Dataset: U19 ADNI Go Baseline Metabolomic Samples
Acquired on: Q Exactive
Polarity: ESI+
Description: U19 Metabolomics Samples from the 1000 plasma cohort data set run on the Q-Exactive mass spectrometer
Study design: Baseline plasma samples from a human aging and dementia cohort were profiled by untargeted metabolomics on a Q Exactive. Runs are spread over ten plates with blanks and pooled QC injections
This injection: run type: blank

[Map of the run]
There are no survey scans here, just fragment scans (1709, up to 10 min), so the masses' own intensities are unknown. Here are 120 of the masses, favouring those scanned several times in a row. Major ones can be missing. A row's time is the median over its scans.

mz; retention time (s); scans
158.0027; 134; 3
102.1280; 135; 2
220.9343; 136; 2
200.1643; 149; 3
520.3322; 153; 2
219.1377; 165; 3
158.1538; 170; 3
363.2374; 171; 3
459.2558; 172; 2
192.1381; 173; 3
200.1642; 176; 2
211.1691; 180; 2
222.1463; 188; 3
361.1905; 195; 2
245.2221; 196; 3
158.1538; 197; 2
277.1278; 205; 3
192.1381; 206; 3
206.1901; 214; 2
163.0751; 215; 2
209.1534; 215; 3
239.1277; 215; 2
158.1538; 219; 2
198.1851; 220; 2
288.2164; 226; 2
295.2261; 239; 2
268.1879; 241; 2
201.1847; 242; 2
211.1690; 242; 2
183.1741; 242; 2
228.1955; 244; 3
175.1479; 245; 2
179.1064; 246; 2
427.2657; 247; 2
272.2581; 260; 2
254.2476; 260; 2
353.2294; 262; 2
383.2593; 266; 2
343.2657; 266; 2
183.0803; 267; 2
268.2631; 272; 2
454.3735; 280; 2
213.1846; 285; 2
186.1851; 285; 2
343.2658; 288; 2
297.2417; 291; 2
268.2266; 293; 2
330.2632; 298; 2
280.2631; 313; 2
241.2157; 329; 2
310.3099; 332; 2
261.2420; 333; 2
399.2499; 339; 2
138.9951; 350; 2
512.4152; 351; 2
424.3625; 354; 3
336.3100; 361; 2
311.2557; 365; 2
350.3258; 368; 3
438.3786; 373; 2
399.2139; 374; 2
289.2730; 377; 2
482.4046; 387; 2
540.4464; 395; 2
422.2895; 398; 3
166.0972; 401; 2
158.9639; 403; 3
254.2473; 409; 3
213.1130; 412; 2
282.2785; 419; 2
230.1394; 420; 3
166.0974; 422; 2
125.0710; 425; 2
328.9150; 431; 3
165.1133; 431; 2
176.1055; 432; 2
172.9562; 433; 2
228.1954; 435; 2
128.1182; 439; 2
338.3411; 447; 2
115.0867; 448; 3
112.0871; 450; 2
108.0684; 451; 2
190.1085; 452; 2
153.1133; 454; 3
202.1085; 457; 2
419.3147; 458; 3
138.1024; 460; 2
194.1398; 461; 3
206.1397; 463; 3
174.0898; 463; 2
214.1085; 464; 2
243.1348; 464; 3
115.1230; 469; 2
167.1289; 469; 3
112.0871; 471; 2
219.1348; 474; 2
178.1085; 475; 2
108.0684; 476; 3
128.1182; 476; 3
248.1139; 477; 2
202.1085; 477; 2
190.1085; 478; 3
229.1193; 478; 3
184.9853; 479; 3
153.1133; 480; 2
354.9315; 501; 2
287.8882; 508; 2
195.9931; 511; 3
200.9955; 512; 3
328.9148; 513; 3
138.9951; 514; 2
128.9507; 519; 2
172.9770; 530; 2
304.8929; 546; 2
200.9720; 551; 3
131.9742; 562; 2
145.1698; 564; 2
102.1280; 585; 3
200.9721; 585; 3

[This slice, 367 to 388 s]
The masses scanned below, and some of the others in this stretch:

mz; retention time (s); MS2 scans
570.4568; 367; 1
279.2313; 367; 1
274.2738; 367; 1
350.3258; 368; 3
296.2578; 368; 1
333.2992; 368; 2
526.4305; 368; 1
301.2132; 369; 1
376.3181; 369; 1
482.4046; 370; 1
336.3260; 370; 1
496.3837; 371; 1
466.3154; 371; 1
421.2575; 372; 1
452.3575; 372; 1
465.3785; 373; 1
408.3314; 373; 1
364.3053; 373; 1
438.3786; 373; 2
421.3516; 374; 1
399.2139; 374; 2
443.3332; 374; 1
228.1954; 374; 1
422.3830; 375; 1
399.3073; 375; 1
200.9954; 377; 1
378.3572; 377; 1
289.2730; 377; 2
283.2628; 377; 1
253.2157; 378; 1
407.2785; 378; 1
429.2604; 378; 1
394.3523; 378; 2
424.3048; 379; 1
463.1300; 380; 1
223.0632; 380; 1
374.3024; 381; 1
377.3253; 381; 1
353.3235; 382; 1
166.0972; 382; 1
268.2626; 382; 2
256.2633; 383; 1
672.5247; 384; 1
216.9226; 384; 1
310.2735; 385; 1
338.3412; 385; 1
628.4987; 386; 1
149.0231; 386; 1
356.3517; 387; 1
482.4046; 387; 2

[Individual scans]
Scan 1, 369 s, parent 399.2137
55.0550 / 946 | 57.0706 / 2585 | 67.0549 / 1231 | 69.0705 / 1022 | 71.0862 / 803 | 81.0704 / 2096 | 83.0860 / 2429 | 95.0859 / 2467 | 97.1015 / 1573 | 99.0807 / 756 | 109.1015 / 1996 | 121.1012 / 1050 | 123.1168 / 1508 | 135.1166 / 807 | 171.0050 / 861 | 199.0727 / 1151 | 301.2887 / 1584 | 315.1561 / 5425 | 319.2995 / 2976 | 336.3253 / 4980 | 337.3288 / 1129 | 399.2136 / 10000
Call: Ion formula probably C22H32NaO5+. A better scan would help confirm this.
Peaks: 399.2136: C22H32NaO5+ (precursor); 199.0727: C11H12NaO2+; 135.1166: C10H15+; 123.1168: C9H15+; 121.1012: C9H13+; 109.1015: C8H13+; 99.0807: C6H11O+; 97.1015: C7H13+; 95.0859: C7H11+; 83.0860: C6H11+; 81.0704: C6H9+; 71.0862: C5H11+; 69.0705: C5H9+; 67.0549: C5H7+; 57.0706: C4H9+; 55.0550: C4H7+

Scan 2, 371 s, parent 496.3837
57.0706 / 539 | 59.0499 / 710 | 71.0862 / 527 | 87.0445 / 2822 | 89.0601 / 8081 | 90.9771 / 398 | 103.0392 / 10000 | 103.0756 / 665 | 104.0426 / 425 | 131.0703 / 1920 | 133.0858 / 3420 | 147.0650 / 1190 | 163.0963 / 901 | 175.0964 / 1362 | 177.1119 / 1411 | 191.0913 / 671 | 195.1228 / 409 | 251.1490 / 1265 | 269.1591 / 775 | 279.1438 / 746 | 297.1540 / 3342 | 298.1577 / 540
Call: Ion C25H54NO8+, likely [M+NH4]+ of C25H50O8; structure open.
Peaks: 297.1540: C12H25O8+; 269.1591: C11H25O7+; 251.1490: C11H23O6+; 195.1228: C8H19O5+; 191.0913: C8H15O5+; 177.1119: C8H17O4+; 175.0964: C8H15O4+; 163.0963: C7H15O4+; 147.0650: C6H11O4+; 133.0858: C6H13O3+; 131.0703: C6H11O3+; 103.0756: C5H11O2+; 103.0392: C4H7O3+; 89.0601: C4H9O2+; 87.0445: C4H7O2+; 71.0862: C5H11+; 59.0499: C3H7O+; 57.0706: C4H9+
Candidates for C25H50O8 [M+NH4]+, with the chance of each: CCCCCCCCCCCCCOCCOCCOCCOCCOCCOCC(=O)O 0.07; CCCCCCCCCCCCCOC(=O)COCCOCCOCCOCCOCCO (in silico) 0.03; something else 0.90

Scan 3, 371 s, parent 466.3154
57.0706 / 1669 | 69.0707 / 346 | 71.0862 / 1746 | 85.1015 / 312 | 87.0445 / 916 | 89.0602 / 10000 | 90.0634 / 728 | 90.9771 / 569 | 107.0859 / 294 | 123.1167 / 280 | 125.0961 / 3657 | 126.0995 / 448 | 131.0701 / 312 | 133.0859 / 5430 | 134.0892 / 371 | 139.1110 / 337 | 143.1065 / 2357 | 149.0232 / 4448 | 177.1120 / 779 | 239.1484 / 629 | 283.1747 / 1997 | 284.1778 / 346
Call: Ion C26H44NO6+, likely [M+NH4]+ of C26H40O6; structure open.
Peaks: 239.1484: C10H23O6+; 149.0232: C8H5O3+; 143.1065: C8H15O2+; 125.0961: C8H13O+; 87.0445: C4H7O2+; 71.0862: C5H11+; 57.0706: C4H9+

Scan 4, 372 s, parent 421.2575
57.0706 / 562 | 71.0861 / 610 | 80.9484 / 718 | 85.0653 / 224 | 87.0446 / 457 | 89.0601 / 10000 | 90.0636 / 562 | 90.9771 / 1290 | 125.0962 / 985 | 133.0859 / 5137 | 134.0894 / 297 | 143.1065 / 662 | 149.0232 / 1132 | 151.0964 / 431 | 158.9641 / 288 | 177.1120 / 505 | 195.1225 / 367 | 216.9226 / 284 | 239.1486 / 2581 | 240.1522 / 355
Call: Ion C24H37O6+, likely [M+H]+ of C24H36O6; structure open. Class: Benzene and substituted derivatives. A better scan would help confirm this.
Peaks: 239.1486: C10H23O6+; 151.0964: C6H15O4+; 149.0232: C8H5O3+; 143.1065: C8H15O2+; 125.0962: C8H13O+; 87.0446: C4H7O2+; 71.0861: C5H11+; 57.0706: C4H9+

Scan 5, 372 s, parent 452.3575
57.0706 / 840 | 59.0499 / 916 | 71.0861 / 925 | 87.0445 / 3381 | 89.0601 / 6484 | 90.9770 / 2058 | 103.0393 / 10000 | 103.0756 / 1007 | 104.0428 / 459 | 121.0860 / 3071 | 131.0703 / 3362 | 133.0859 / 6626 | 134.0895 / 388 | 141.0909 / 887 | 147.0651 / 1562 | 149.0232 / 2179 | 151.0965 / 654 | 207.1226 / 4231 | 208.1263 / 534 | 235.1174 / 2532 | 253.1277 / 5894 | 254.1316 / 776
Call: Ion C23H50NO7+, likely [M+NH4]+ of C23H46O7; structure open. Class: Carboxylic acids and derivatives.
Peaks: 253.1277: C10H21O7+; 235.1174: C10H19O6+; 207.1226: C9H19O5+; 151.0965: C6H15O4+; 147.0651: C6H11O4+; 141.0909: C8H13O2+; 133.0859: C6H13O3+; 131.0703: C6H11O3+; 121.0860: C5H13O3+; 103.0756: C5H11O2+; 103.0393: C4H7O3+; 89.0601: C4H9O2+; 87.0445: C4H7O2+; 71.0861: C5H11+; 59.0499: C3H7O+; 57.0706: C4H9+

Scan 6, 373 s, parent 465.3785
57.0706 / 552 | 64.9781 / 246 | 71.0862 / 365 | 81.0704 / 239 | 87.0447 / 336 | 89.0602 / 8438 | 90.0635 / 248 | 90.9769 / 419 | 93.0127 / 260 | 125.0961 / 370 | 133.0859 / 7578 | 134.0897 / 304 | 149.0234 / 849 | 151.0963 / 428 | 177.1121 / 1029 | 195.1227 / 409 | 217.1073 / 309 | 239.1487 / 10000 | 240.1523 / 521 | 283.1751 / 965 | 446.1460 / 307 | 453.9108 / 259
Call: Ion C25H53O7+, likely [M+H]+ of C25H52O7; structure open.
Peaks: 283.1751: C12H27O7+; 239.1487: C10H23O6+; 195.1227: C8H19O5+; 151.0963: C6H15O4+; 57.0706: C4H9+
Candidates for C25H52O7 [M+H]+, with the chance of each: CCCCCCCCCCCCCOCCOCCOCCOCCOCCOCCO 0.18; CCCCCCCCCCCC(C)OCCOCCOCCOCCOCCOCCO (in silico) 0.09; something else 0.73

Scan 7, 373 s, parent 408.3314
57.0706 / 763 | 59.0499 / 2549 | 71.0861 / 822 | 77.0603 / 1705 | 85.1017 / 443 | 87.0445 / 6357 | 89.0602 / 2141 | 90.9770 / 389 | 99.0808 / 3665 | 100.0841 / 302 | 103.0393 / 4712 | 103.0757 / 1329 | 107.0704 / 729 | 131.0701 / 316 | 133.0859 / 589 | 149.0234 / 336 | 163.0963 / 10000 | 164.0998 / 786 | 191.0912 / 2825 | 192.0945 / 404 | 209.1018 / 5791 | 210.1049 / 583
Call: Ion C21H46NO6+, likely [M+NH4]+ of C21H42O6; structure open.
Peaks: 209.1018: C8H17O6+; 191.0912: C8H15O5+; 163.0963: C7H15O4+; 107.0704: C4H11O3+; 103.0757: C5H11O2+; 103.0393: C4H7O3+; 99.0808: C6H11O+; 87.0445: C4H7O2+; 85.1017: C6H13+; 77.0603: C3H9O2+; 71.0861: C5H11+; 59.0499: C3H7O+; 57.0706: C4H9+

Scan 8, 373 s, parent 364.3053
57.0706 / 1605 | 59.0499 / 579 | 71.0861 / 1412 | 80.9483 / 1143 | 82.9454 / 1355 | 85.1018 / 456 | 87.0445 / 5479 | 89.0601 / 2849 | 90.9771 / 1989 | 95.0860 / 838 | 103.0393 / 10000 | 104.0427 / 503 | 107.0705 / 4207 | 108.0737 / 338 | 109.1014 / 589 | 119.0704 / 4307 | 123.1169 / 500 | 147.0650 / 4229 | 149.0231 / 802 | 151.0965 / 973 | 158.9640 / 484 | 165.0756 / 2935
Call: Ion C19H42NO5+, likely [M+NH4]+ of C19H38O5; structure open.
Peaks: 165.0756: C6H13O5+; 151.0965: C6H15O4+; 147.0650: C6H11O4+; 123.1169: C9H15+; 119.0704: C5H11O3+; 109.1014: C8H13+; 107.0705: C4H11O3+; 103.0393: C4H7O3+; 95.0860: C7H11+; 87.0445: C4H7O2+; 85.1018: C6H13+; 71.0861: C5H11+; 59.0499: C3H7O+; 57.0706: C4H9+
Candidates for C19H38O5 [M+NH4]+, with the chance of each: 2-[2-(2-tridecoxyethoxy)ethoxy]acetic acid, CCCCCCCCCCCCCOCCOCCOCC(=O)O 0.36; something else 0.64

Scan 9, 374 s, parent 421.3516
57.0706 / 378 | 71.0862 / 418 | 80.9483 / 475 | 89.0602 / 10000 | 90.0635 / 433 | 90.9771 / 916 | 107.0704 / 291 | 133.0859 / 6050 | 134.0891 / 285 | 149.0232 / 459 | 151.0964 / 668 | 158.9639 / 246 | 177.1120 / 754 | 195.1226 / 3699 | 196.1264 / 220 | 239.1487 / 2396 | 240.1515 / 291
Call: Ion C23H49O6+, likely [M+H]+ of C23H48O6; structure open. Class: Organooxygen compounds.
Peaks: 239.1487: C10H23O6+; 195.1226: C8H19O5+; 151.0964: C6H15O4+; 71.0862: C5H11+
Candidates for C23H48O6 [M+H]+, with the chance of each: 2-[2-[2-[2-(2-tridecoxyethoxy)ethoxy]ethoxy]ethoxy]ethanol, CCCCCCCCCCCCCOCCOCCOCCOCCOCCO 0.16; CCCCCCCCCCCC(C)OCCOCCOCCOCCOCCO (in silico) 0.08; something else 0.76

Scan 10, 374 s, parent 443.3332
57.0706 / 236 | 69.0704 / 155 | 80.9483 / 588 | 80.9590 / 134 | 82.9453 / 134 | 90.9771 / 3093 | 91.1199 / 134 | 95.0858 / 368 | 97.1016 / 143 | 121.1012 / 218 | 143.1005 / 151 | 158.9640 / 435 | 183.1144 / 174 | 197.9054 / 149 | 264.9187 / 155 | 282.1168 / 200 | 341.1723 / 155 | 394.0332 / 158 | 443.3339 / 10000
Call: Appears at about the same time as scan 9, and together they fit one molecule, C23H48O6, as [M+H]+ there and [M+Na]+ here. That would make the ion C23H48NaO6+.

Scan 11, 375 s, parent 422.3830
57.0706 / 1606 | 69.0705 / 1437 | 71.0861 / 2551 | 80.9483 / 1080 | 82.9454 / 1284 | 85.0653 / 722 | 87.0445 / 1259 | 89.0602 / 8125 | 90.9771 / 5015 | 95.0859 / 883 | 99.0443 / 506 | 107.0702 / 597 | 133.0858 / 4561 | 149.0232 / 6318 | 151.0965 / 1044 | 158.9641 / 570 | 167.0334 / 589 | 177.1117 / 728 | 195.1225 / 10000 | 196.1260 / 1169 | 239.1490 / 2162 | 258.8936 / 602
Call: Ion formula probably C23H52NO5+.
Peaks: 195.1225: C8H19O5+; 151.0965: C6H15O4+; 107.0702: C4H11O3+; 99.0443: C5H7O2+; 95.0859: C7H11+; 87.0445: C4H7O2+; 85.0653: C5H9O+; 71.0861: C5H11+; 69.0705: C5H9+; 57.0706: C4H9+

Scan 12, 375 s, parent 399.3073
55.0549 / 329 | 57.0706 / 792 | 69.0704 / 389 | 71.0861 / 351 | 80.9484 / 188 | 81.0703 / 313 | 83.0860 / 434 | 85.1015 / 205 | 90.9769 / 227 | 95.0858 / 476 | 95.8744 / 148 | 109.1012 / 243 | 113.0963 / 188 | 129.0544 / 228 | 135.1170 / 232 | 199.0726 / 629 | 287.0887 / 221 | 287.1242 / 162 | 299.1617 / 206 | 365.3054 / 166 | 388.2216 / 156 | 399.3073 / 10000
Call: Ion C21H44NaO5+, likely [M+Na]+ of C21H44O5; structure open. Class: Organooxygen compounds. Another ion of the same compound would help confirm this.
Peaks: 399.3073: C21H44NaO5+ (precursor); 135.1170: C10H15+; 129.0544: C6H9O3+; 113.0963: C7H13O+; 109.1012: C8H13+; 95.0858: C7H11+; 85.1015: C6H13+; 83.0860: C6H11+; 81.0703: C6H9+; 71.0861: C5H11+; 69.0704: C5H9+; 57.0706: C4H9+; 55.0549: C4H7+

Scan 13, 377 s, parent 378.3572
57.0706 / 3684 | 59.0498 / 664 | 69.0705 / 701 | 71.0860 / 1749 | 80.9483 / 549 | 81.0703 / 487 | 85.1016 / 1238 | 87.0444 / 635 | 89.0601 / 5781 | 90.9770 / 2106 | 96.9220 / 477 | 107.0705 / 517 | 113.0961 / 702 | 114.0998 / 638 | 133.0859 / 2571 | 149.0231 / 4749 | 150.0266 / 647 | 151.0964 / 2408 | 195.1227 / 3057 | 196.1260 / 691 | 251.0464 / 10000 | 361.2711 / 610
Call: Ion formula probably C21H48NO4+. A better scan would help confirm this.

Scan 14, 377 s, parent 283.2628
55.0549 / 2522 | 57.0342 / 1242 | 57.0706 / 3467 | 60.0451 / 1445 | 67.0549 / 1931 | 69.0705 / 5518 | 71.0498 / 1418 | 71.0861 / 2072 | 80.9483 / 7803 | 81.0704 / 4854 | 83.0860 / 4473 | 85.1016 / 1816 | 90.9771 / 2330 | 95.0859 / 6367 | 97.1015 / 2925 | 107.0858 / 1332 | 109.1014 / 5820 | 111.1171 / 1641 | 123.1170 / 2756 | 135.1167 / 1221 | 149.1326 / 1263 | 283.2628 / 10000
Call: Ion C18H35O2+, likely [M+H]+ of C18H34O2; structure open.
Peaks: 283.2628: C18H35O2+ (precursor); 149.1326: C11H17+; 135.1167: C10H15+; 123.1170: C9H15+; 111.1171: C8H15+; 109.1014: C8H13+; 107.0858: C8H11+; 97.1015: C7H13+; 95.0859: C7H11+; 85.1016: C6H13+; 83.0860: C6H11+; 81.0704: C6H9+; 71.0861: C5H11+; 71.0498: C4H7O+; 69.0705: C5H9+; 67.0549: C5H7+; 57.0706: C4H9+; 57.0342: C3H5O+; 55.0549: C4H7+

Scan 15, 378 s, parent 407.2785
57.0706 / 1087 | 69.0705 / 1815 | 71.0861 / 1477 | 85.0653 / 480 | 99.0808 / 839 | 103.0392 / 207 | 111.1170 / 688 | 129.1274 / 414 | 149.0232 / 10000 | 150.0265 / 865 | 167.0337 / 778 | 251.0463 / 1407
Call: Ion C24H39O5+, likely [M+H]+ of C24H38O5; structure open.
Peaks: 167.0337: C8H7O4+; 149.0232: C8H5O3+; 129.1274: C8H17O+; 111.1170: C8H15+; 99.0808: C6H11O+; 85.0653: C5H9O+; 71.0861: C5H11+; 69.0705: C5H9+; 57.0706: C4H9+

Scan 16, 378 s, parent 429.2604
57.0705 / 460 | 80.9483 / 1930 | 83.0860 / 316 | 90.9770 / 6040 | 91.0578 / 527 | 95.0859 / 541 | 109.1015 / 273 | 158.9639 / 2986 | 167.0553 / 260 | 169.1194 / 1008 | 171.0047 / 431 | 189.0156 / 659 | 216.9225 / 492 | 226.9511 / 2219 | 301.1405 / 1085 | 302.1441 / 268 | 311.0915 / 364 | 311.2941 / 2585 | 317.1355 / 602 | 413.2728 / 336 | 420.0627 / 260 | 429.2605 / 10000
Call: Elutes with scan 15, and together they fit one molecule, C24H38O5, as [M+H]+ there and [M+Na]+ here. The ion is then C24H38NaO5+.

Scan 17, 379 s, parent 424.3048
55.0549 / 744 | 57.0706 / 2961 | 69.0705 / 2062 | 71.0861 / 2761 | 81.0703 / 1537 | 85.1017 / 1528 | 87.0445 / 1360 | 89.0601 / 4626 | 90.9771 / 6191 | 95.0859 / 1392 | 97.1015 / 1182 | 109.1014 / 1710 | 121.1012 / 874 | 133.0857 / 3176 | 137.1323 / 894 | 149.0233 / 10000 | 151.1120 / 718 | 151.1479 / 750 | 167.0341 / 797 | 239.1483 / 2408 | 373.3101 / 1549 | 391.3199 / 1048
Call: Comes out with scan 15, and together they fit one molecule, C24H38O5, as [M+H]+ there and [M+NH4]+ here. That would make the ion C24H42NO5+.
Peaks: 167.0341: C8H7O4+; 151.1479: C11H19+; 151.1120: C10H15O+; 149.0233: C8H5O3+; 137.1323: C10H17+; 121.1012: C9H13+; 109.1014: C8H13+; 97.1015: C7H13+; 95.0859: C7H11+; 87.0445: C4H7O2+; 85.1017: C6H13+; 81.0703: C6H9+; 71.0861: C5H11+; 69.0705: C5H9+; 57.0706: C4H9+; 55.0549: C4H7+

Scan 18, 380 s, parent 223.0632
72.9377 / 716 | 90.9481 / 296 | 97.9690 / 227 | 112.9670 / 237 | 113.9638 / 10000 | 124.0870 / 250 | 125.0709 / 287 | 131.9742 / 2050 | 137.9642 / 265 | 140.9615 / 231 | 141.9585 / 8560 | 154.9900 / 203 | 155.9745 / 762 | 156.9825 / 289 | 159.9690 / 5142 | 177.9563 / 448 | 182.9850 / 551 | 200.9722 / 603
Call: Likely inorganic or metal-containing ion.

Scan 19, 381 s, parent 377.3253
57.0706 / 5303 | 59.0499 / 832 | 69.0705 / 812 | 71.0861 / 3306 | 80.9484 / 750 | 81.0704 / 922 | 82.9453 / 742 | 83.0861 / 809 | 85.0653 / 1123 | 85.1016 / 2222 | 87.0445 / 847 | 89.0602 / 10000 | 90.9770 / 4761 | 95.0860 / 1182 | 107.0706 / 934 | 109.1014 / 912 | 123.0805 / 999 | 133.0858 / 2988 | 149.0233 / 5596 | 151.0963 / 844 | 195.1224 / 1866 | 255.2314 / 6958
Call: Ion C21H45O5+, likely [M+H]+ of C21H44O5; structure open. Class: Organooxygen compounds.
Peaks: 195.1224: C8H19O5+; 151.0963: C6H15O4+; 123.0805: C8H11O+; 109.1014: C8H13+; 107.0706: C4H11O3+; 95.0860: C7H11+; 87.0445: C4H7O2+; 85.1016: C6H13+; 85.0653: C5H9O+; 83.0861: C6H11+; 81.0704: C6H9+; 71.0861: C5H11+; 69.0705: C5H9+; 59.0499: C3H7O+; 57.0706: C4H9+
Candidates for C21H44O5 [M+H]+, with the chance of each: 2-[2-[2-(2-tridecoxyethoxy)ethoxy]ethoxy]ethanol, CCCCCCCCCCCCCOCCOCCOCCOCCO 0.31; something else 0.69

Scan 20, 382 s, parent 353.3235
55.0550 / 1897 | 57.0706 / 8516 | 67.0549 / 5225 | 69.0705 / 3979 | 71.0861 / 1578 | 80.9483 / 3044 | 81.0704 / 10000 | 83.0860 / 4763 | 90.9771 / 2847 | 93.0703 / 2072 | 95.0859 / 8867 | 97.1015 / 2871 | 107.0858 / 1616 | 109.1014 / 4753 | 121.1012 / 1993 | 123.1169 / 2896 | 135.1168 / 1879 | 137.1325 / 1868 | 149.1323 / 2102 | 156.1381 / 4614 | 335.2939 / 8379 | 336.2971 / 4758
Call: Mass differences fit NH3 to 336.2971. Fragments with one fitting formula: 149.1323 C11H17+, 137.1325 C10H17+, 135.1168 C10H15+, 123.1169 C9H15+, 121.1012 C9H13+, 109.1014 C8H13+, 107.0858 C8H11+, 97.1015 C7H13+, 95.0859 C7H11+, 93.0703 C7H9+, 83.0860 C6H11+, 81.0704 C6H9+, 71.0861 C5H11+, 69.0705 C5H9+.

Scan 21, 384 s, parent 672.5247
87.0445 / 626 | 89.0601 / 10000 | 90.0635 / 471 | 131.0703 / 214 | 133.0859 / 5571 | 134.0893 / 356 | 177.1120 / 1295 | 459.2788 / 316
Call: Ion C34H74NO11+, likely [M+NH4]+ of C34H70O11; structure open. Class: Organooxygen compounds.
Peaks: 177.1120: C8H17O4+; 133.0859: C6H13O3+; 89.0601: C4H9O2+; 87.0445: C4H7O2+
Candidates for C34H70O11 [M+NH4]+, with the chance of each: CCCCCCCCCCCCCCOCCOCCOCCOCCOCCOCCOCCOCCOCCOCCO 0.28; CCCCCCCCCCCCC(C)OCCOCCOCCOCCOCCOCCOCCOCCOCCOCCO (in silico) 0.05; something else 0.67

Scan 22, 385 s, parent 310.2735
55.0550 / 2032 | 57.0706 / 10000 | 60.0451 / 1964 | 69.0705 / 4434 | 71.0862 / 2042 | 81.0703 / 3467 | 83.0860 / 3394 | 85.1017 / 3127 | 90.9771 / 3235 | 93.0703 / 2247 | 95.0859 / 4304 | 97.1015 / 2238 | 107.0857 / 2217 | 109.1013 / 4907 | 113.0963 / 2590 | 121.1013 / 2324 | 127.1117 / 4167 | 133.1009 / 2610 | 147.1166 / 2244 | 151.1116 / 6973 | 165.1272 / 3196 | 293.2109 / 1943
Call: Ion formula C19H36NO2+; adduct and structure open.
Peaks: 165.1272: C11H17O+; 151.1116: C10H15O+; 147.1166: C11H15+; 133.1009: C10H13+; 127.1117: C8H15O+; 121.1013: C9H13+; 113.0963: C7H13O+; 109.1013: C8H13+; 107.0857: C8H11+; 97.1015: C7H13+; 95.0859: C7H11+; 93.0703: C7H9+; 85.1017: C6H13+; 83.0860: C6H11+; 81.0703: C6H9+; 71.0862: C5H11+; 69.0705: C5H9+; 57.0706: C4H9+; 55.0550: C4H7+

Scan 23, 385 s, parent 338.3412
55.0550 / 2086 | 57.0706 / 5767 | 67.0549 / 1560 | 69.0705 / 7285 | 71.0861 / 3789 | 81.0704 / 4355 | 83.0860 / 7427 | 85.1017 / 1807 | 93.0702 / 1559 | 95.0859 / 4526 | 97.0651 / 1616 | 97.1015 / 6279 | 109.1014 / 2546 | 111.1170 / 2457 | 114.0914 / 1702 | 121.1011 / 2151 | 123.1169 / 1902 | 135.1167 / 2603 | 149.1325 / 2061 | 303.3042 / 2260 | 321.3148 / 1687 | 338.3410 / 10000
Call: Ion formula C22H44NO+; adduct and structure open.
Peaks: 338.3410: C22H44NO+ (precursor); 321.3148: C22H41O+ (NH3 lost); 303.3042: C22H39+ (H2O + NH3 lost); 149.1325: C11H17+; 135.1167: C10H15+; 123.1169: C9H15+; 121.1011: C9H13+; 114.0914: C6H12NO+; 111.1170: C8H15+; 109.1014: C8H13+; 97.1015: C7H13+; 97.0651: C6H9O+; 95.0859: C7H11+; 93.0702: C7H9+; 85.1017: C6H13+; 83.0860: C6H11+; 81.0704: C6H9+; 71.0861: C5H11+; 69.0705: C5H9+; 67.0549: C5H7+; 57.0706: C4H9+; 55.0550: C4H7+

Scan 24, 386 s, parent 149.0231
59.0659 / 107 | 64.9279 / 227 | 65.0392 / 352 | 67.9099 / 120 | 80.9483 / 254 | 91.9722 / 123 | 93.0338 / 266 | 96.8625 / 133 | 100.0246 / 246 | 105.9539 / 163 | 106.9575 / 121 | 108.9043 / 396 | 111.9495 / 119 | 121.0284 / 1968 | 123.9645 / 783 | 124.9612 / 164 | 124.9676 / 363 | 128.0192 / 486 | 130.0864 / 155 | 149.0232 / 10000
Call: Ion formula C8H5O3+; adduct and structure open.

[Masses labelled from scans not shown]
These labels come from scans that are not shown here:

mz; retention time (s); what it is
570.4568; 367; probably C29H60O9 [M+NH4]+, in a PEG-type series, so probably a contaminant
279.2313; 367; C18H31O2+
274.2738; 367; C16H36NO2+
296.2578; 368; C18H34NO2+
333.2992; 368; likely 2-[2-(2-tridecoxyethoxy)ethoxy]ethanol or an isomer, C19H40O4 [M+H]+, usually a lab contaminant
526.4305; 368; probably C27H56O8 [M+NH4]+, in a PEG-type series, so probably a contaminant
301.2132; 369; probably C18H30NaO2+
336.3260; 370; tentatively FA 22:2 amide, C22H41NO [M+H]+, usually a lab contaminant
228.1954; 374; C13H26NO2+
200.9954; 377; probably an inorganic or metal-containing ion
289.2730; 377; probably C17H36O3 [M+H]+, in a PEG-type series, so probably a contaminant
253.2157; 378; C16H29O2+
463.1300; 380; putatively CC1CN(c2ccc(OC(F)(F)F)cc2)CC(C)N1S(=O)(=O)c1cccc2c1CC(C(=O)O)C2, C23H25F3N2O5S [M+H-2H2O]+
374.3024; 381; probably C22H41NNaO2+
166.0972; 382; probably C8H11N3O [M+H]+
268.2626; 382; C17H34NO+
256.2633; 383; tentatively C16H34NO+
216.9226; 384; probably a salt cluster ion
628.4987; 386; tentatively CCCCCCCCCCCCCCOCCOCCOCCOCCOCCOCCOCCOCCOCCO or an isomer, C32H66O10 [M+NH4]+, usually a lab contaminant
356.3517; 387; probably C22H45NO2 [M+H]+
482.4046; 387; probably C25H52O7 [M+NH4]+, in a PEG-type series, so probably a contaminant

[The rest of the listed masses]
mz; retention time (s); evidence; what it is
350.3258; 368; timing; probably [M+NH4]+ of the molecule that gives 333.2992 (likely 2-[2-(2-tridecoxyethoxy)ethoxy]ethanol or an isomer), usually a lab contaminant
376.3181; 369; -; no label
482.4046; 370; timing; probably [M+NH4]+ of the molecule that gives 465.3785 (C25H52O7), in a PEG-type series, so probably a contaminant
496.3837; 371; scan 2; probably C25H50O8 [M+NH4]+
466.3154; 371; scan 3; probably C26H40O6 [M+NH4]+
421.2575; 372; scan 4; probably C24H36O6 [M+H]+
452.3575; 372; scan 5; probably C23H46O7 [M+NH4]+
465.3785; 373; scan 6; probably C25H52O7 [M+H]+, in a PEG-type series, so probably a contaminant
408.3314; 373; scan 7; probably C21H42O6 [M+NH4]+
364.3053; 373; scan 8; probably C19H38O5 [M+NH4]+
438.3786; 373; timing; probably [M+NH4]+ of the molecule that gives 421.3516 (C23H48O6), in a PEG-type series, so probably a contaminant
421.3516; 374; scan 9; probably C23H48O6 [M+H]+, in a PEG-type series, so probably a contaminant
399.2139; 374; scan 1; tentatively C22H32NaO5+
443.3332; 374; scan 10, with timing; probably [M+Na]+ of the molecule that gives 421.3516 (C23H48O6), in a PEG-type series, so probably a contaminant
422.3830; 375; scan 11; tentatively C23H52NO5+
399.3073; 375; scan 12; probably C21H44O5 [M+Na]+
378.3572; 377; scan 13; tentatively C21H48NO4+
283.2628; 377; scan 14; probably C18H34O2 [M+H]+
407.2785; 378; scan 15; probably C24H38O5 [M+H]+
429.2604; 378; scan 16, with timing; probably [M+Na]+ of the molecule that gives 407.2785 (C24H38O5)
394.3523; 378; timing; probably [M+NH4]+ of the molecule that gives 377.3253 (C21H44O5), in a PEG-type series, so probably a contaminant
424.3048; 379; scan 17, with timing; probably [M+NH4]+ of the molecule that gives 407.2785 (C24H38O5)
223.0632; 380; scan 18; probably an inorganic or metal-containing ion
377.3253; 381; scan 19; probably C21H44O5 [M+H]+, in a PEG-type series, so probably a contaminant
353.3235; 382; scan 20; no label
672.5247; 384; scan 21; probably C34H70O11 [M+NH4]+, in a PEG-type series, so probably a contaminant
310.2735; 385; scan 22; C19H36NO2+
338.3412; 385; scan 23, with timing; probably [M+H-H2O]+ of the molecule that gives 356.3517 (C22H45NO2)
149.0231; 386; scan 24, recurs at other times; probably C8H5O3+ (perhaps background, or a peak's tail)

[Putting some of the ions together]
- At 368 s, 2 masses probably come from one molecule, likely 2-[2-(2-tridecoxyethoxy)ethoxy]ethanol or an isomer (C19H40O4), usually a lab contaminant: 333.2992 [M+H]+ and 350.3258 [M+NH4]+.
- At 373 s, 2 masses probably come from one molecule, C25H52O7, in a PEG-type series, so probably a contaminant: 465.3785 [M+H]+ and 482.4046 [M+NH4]+.
- At 374 s, 3 masses probably come from one molecule, C23H48O6, in a PEG-type series, so probably a contaminant: 421.3516 [M+H]+, 443.3332 [M+Na]+ and 438.3786 [M+NH4]+.
- At 378 s, 3 masses probably come from one molecule, C24H38O5: 407.2785 [M+H]+, 429.2604 [M+Na]+ and 424.3048 [M+NH4]+.
- At 381 s, 2 masses probably come from one molecule, C21H44O5, in a PEG-type series, so probably a contaminant: 377.3253 [M+H]+ and 394.3523 [M+NH4]+.
- At 387 s, 2 masses probably come from one molecule, C22H45NO2: 356.3517 [M+H]+ and 338.3412 [M+H-H2O]+.